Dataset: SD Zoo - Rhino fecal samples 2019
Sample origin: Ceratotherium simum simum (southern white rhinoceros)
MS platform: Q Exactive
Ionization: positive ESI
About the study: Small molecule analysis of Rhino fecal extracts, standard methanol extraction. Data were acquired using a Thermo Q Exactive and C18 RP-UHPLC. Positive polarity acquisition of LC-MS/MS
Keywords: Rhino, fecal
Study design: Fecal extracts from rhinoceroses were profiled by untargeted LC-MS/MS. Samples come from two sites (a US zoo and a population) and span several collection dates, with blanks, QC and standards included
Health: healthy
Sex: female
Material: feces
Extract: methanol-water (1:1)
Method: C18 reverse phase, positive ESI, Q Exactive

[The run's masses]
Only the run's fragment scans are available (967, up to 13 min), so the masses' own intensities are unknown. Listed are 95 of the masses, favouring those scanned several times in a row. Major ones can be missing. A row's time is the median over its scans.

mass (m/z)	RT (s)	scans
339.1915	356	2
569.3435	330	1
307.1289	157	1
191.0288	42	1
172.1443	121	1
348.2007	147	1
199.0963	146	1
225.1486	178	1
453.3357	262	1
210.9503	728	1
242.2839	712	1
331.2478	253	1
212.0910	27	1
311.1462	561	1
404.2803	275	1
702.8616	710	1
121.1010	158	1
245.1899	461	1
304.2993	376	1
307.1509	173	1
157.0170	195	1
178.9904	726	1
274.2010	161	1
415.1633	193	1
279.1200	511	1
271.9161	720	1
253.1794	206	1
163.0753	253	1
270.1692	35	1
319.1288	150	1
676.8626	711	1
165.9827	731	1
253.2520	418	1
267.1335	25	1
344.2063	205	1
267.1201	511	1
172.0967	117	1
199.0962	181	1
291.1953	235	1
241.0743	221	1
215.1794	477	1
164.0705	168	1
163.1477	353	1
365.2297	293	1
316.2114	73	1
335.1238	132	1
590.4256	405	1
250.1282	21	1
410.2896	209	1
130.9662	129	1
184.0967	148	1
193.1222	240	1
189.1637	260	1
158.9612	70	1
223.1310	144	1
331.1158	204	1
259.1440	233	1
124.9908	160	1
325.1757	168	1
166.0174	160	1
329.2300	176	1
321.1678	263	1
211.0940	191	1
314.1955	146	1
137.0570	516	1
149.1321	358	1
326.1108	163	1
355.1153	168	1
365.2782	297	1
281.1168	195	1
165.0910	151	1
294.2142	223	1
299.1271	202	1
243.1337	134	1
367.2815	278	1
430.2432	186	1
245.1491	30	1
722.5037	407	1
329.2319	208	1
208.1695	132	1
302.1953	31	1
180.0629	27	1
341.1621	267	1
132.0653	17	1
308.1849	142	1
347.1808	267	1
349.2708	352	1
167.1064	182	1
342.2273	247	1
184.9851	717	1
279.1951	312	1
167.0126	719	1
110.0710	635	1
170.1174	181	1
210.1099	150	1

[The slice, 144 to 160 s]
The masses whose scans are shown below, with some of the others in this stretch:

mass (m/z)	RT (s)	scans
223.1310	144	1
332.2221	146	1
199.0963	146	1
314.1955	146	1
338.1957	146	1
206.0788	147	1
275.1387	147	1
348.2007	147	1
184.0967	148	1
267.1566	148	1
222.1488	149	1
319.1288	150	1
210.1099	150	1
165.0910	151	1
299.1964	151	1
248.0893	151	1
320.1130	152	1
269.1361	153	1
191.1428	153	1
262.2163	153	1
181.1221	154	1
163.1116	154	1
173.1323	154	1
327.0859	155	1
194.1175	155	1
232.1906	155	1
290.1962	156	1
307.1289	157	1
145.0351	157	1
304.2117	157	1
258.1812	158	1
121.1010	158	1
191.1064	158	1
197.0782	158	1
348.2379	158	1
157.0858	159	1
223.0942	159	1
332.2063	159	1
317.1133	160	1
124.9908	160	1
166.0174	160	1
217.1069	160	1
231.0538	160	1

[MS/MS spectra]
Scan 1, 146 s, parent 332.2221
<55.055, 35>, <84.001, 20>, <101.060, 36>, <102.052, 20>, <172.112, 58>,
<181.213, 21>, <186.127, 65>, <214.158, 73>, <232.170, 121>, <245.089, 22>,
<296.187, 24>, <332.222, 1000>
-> Best ion formula, uncertain: C20H30NO3+. This scan alone may not settle the call. Estimated probability 0.80.
Annotated peaks: 55.055 C4H7+ | 101.060 C5H9O2+ | 172.112 C12H14N+ | 186.127 C13H16N+ | 214.158 C15H20N+ | 232.170 C15H22NO+ | 332.222 C20H30NO3+ (precursor)

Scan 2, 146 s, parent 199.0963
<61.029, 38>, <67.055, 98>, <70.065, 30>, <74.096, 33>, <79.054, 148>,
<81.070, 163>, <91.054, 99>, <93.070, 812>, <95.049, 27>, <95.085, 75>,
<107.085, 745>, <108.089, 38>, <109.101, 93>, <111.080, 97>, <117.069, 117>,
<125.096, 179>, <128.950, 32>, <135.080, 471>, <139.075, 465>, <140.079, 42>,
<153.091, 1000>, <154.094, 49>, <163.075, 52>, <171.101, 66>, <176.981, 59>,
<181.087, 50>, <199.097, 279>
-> Level 3: related to the [M+H]+ ion of Hydroxyphenyllactic acid, O=C(O)C(O)Cc1ccc(O)cc1, with +CH4 (+16.0313 Da). That gives C10H14O4 ([M+H]+). The link is tentative.
Annotated peaks: 67.055 C5H7+ | 79.054 C6H7+ | 81.070 C6H9+ | 91.054 C7H7+ | 93.070 C7H9+ | 95.049 C6H7O+ | 95.085 C7H11+ | 107.085 C8H11+ | 109.101 C8H13+ | 111.080 C7H11O+ | 125.096 C8H13O+ | 135.080 C9H11O+ | 139.075 C8H11O2+ | 153.091 C9H13O2+ | 163.075 C10H11O2+ | 199.097 C10H15O4+ (precursor)

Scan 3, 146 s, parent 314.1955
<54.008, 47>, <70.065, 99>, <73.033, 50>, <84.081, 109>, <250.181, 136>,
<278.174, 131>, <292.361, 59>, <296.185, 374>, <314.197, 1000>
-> Best ion formula, uncertain: C16H28NO5+. Estimated probability 0.88.
Annotated peaks: 70.065 C4H8N+ | 84.081 C5H10N+ | 250.181 C15H24NO2+ | 278.174 C16H24NO3+ | 296.185 C16H26NO4+ | 314.197 C16H28NO5+ (precursor)
Ranked candidates for C16H27NO5 [M+H]+: CC(O)CCCCC(C)C(O)=C1C(=O)C(C(C)O)N(C)C1=O 0.17 | none of these 0.83

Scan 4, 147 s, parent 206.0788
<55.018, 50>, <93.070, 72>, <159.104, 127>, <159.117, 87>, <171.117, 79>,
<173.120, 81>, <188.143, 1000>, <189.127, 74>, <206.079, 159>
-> Composition C9H13NNaO3+; not identified further. Another ion of the same compound would help confirm this.

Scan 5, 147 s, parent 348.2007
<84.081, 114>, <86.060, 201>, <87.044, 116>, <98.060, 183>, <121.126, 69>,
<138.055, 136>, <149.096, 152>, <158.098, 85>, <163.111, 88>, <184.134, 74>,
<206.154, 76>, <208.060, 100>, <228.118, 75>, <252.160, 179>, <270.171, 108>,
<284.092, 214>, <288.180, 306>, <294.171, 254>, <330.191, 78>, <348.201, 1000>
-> Best ion formula, uncertain: C16H30NO7+. Estimated probability 0.79.
Annotated peaks: 84.081 C5H10N+ | 86.060 C4H8NO+ | 87.044 C4H7O2+ | 98.060 C5H8NO+ | 138.055 C7H8NO2+ | 149.096 C10H13O+ | 163.111 C11H15O+ | 184.134 C10H18NO2+ | 206.154 C13H20NO+ | 252.160 C14H22NO3+ | 270.171 C14H24NO4+ | 288.180 C14H26NO5+ | 294.171 C16H24NO4+ | 330.191 C16H28NO6+ | 348.201 C16H30NO7+ (precursor)

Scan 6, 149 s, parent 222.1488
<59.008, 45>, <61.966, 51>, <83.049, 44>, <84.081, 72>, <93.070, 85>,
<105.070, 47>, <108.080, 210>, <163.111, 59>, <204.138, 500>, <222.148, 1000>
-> Composition C13H20NO2+; not identified further. Estimated probability 0.98.
Annotated peaks: 83.049 C5H7O+ | 84.081 C5H10N+ | 93.070 C7H9+ | 105.070 C8H9+ | 108.080 C7H10N+ | 163.111 C11H15O+ | 204.138 C13H18NO+ | 222.148 C13H20NO2+ (precursor)

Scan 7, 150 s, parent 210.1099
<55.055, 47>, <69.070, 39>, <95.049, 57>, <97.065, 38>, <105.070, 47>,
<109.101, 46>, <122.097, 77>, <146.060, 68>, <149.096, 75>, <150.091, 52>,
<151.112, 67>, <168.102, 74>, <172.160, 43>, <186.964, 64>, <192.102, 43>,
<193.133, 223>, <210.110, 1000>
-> Best ion formula, uncertain: C9H17NNaO3+. Another ion of the same compound would help confirm this.

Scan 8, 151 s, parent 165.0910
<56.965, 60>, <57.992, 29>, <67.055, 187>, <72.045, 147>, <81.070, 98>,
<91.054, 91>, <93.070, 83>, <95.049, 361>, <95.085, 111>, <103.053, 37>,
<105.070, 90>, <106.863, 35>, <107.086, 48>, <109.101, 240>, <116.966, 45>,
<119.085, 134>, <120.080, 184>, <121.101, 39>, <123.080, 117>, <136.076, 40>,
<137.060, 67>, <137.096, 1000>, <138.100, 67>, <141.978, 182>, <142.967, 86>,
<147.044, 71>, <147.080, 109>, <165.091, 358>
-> Mass differences fit H2O to 147.080, CO to 137.096, C2H2O to 123.080, CH2O2 to 119.085. By mass alone: 137.096 C9H13O+, 137.060 C8H9O2+, 123.080 C8H11O+, 120.080 C8H10N+, 119.085 C9H11+, 109.101 C8H13+, 105.070 C8H9+, 95.085 C7H11+, 95.049 C6H7O+, 93.070 C7H9+, 91.054 C7H7+, 81.070 C6H9+, 67.055 C5H7+.

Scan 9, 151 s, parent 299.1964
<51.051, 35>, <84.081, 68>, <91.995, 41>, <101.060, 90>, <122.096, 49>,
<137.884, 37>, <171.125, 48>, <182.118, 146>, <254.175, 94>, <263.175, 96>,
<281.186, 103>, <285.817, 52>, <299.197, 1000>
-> Best ion formula, uncertain: C15H27N2O4+. Estimated probability 0.55.
Annotated peaks: 84.081 C5H10N+ | 101.060 C5H9O2+ | 122.096 C8H12N+ | 182.118 C10H16NO2+ | 254.175 C14H24NO3+ | 263.175 C15H23N2O2+ | 281.186 C15H25N2O3+ | 299.197 C15H27N2O4+ (precursor)

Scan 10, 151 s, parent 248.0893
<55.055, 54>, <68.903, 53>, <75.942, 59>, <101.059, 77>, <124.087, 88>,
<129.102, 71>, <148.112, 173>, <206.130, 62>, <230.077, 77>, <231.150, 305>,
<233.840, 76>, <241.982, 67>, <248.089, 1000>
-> Best ion formula, uncertain: C11H15NNaO4+. This scan alone may not settle the call.

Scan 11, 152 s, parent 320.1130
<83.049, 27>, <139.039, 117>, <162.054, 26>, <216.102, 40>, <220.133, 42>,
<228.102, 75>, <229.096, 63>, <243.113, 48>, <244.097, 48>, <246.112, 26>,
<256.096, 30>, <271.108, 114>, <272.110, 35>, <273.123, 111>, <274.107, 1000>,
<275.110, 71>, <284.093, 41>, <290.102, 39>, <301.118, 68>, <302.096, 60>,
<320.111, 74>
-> Ion C16H18NO6+, likely [M+H]+ of C16H17NO6; structure open. Estimated probability 0.81.
Annotated peaks: 139.039 C7H7O3+ | 220.133 C13H18NO2+ | 228.102 C14H14NO2+ | 244.097 C14H14NO3+ | 274.107 C15H16NO4+ | 284.093 C16H14NO4+ | 320.111 C16H18NO6+ (precursor)

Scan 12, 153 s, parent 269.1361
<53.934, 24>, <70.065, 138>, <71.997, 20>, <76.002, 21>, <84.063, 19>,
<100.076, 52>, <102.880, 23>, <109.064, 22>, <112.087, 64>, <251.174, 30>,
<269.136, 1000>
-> By mass alone: 112.087 C5H10N3+, 109.064 C7H9O+, 100.076 C5H10NO+, 70.065 C4H8N+.

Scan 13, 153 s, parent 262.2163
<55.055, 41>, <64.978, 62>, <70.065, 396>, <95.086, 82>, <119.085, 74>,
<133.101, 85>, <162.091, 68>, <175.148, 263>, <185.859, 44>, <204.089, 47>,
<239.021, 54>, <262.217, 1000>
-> Best ion formula, uncertain: C17H28NO+. Estimated probability 0.85.
Annotated peaks: 55.055 C4H7+ | 70.065 C4H8N+ | 95.086 C7H11+ | 119.085 C9H11+ | 133.101 C10H13+ | 162.091 C10H12NO+ | 175.148 C13H19+ | 262.217 C17H28NO+ (precursor)

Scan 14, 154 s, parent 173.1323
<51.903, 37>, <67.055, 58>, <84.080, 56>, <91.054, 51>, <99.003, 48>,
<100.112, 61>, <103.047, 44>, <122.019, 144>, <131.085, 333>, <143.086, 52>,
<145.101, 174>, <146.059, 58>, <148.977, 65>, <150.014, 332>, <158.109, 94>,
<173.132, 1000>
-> Mass differences fit C2H4 to 145.101, C3H6 to 131.085. By mass alone: 145.101 C11H13+, 143.086 C11H11+, 131.085 C10H11+, 91.054 C7H7+, 67.055 C5H7+.

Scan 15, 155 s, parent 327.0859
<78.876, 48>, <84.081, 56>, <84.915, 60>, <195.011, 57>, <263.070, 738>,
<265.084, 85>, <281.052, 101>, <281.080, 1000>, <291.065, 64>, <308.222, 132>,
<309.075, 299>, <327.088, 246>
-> Ion C18H15O6+, likely [M+H]+ of C18H14O6; structure open. Estimated probability 0.72.
Annotated peaks: 263.070 C17H11O3+ | 281.080 C17H13O4+ | 291.065 C18H11O4+ | 309.075 C18H13O5+ | 327.088 C18H15O6+ (precursor)

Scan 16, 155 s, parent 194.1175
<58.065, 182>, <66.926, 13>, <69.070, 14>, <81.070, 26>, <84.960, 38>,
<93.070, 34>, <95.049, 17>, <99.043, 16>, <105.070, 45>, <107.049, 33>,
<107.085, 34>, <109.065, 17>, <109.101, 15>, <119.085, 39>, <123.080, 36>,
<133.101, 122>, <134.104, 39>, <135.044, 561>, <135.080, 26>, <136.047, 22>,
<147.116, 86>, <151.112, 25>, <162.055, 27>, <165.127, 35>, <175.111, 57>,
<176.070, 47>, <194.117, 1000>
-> Ion C11H16NO2+, likely [M]+ of C11H16NO2; structure open. Estimated probability 0.73.
Annotated peaks: 58.065 C3H8N+ | 81.070 C6H9+ | 93.070 C7H9+ | 105.070 C8H9+ | 107.049 C7H7O+ | 107.085 C8H11+ | 119.085 C9H11+ | 123.080 C8H11O+ | 133.101 C10H13+ | 135.044 C8H7O2+ | 135.080 C9H11O+ | 151.112 C10H15O+ | 194.117 C11H16NO2+ (precursor)
Ranked candidates for C11H16NO2 [M]+: (4-carboxyphenyl)methyl-trimethylazanium, C[N+](C)(C)Cc1ccc(C(=O)O)cc1 0.45 | none of these 0.55

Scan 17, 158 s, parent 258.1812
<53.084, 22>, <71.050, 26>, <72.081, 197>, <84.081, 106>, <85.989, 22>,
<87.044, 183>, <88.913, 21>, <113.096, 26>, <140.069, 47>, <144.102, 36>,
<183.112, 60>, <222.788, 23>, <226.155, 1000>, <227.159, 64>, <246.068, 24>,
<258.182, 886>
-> Best ion formula, uncertain: C12H24N3O3+. This scan alone may not settle the call. Estimated probability 0.69.
Annotated peaks: 72.081 C4H10N+ | 84.081 C5H10N+ | 87.044 C4H7O2+ | 183.112 C9H15N2O2+ | 226.155 C11H20N3O2+ | 258.182 C12H24N3O3+ (precursor)

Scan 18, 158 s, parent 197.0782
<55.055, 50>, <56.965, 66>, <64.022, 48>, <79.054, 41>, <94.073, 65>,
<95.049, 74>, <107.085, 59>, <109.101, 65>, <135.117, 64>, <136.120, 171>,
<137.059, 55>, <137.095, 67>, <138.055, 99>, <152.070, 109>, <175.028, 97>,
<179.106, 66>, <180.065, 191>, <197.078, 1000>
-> Best ion formula, uncertain: C8H14NaO4+. Another ion of the same compound would help confirm this.

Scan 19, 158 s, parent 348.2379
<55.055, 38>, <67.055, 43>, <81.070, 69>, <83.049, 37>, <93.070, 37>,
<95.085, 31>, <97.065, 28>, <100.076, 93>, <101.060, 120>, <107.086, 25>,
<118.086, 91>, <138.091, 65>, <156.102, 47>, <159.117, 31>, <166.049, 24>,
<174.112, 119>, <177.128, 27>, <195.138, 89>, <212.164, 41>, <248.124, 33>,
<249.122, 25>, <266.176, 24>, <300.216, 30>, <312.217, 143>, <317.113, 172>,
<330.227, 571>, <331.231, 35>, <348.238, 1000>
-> Ion C17H34NO6+, likely [M+H]+ of C17H33NO6; structure open. Estimated probability 0.84. Likely class: Fatty Acyls.
Annotated peaks: 55.055 C4H7+ | 67.055 C5H7+ | 81.070 C6H9+ | 83.049 C5H7O+ | 93.070 C7H9+ | 95.085 C7H11+ | 97.065 C6H9O+ | 100.076 C5H10NO+ | 101.060 C5H9O2+ | 107.086 C8H11+ | 118.086 C5H12NO2+ | 138.091 C8H12NO+ | 156.102 C8H14NO2+ | 159.117 C12H15+ | 166.049 C8H8NO3+ | 174.112 C8H16NO3+ | 177.128 C12H17O+ | 212.164 C12H22NO2+ | 300.216 C16H30NO4+ | 312.217 C17H30NO4+ | 330.227 C17H32NO5+ | 348.238 C17H34NO6+ (precursor)

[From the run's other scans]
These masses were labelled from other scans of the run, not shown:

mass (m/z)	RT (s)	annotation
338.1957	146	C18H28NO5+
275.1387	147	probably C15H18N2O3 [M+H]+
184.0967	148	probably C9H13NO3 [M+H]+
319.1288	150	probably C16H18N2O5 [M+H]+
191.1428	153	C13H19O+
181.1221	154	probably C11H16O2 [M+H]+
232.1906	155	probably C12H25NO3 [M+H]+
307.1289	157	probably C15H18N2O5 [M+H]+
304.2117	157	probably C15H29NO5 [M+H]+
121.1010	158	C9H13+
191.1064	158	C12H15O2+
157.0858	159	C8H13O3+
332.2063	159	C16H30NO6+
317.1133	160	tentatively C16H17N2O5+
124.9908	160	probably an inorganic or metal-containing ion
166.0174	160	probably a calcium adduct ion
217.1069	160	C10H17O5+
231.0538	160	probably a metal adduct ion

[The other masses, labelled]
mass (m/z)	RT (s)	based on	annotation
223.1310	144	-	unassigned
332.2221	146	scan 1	tentatively C20H30NO3+
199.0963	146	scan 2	probably C10H14O4 [M+H]+
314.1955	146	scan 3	tentatively C16H28NO5+
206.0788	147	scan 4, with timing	probably [M+Na]+ of the molecule that gives 184.0967 (C9H13NO3)
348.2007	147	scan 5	tentatively C16H30NO7+
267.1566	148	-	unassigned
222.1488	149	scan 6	C13H20NO2+
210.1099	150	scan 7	tentatively C9H17NNaO3+
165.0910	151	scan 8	unassigned
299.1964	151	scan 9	tentatively C15H27N2O4+
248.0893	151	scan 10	tentatively C11H15NNaO4+
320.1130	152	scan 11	probably C16H17NO6 [M+H]+
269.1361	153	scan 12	unassigned
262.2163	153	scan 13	tentatively C17H28NO+
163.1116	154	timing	probably [M+H-H2O]+ of the molecule that gives 181.1221 (C11H16O2)
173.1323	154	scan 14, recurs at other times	unassigned (perhaps background, or a peak's tail)
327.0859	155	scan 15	probably C18H14O6 [M+H]+
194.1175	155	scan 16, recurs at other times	probably C11H16NO2 [M]+ (perhaps background, or a peak's tail)
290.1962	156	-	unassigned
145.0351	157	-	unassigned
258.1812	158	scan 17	tentatively C12H24N3O3+
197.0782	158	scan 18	tentatively C8H14NaO4+
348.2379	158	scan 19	probably C17H33NO6 [M+H]+
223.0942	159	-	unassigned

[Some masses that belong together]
- At 148 s, 2 masses probably come from one molecule, C9H13NO3: 184.0967 [M+H]+ and 206.0788 [M+Na]+.
- At 154 s, 2 masses probably come from one molecule, C11H16O2: 181.1221 [M+H]+ and 163.1116 [M+H-H2O]+.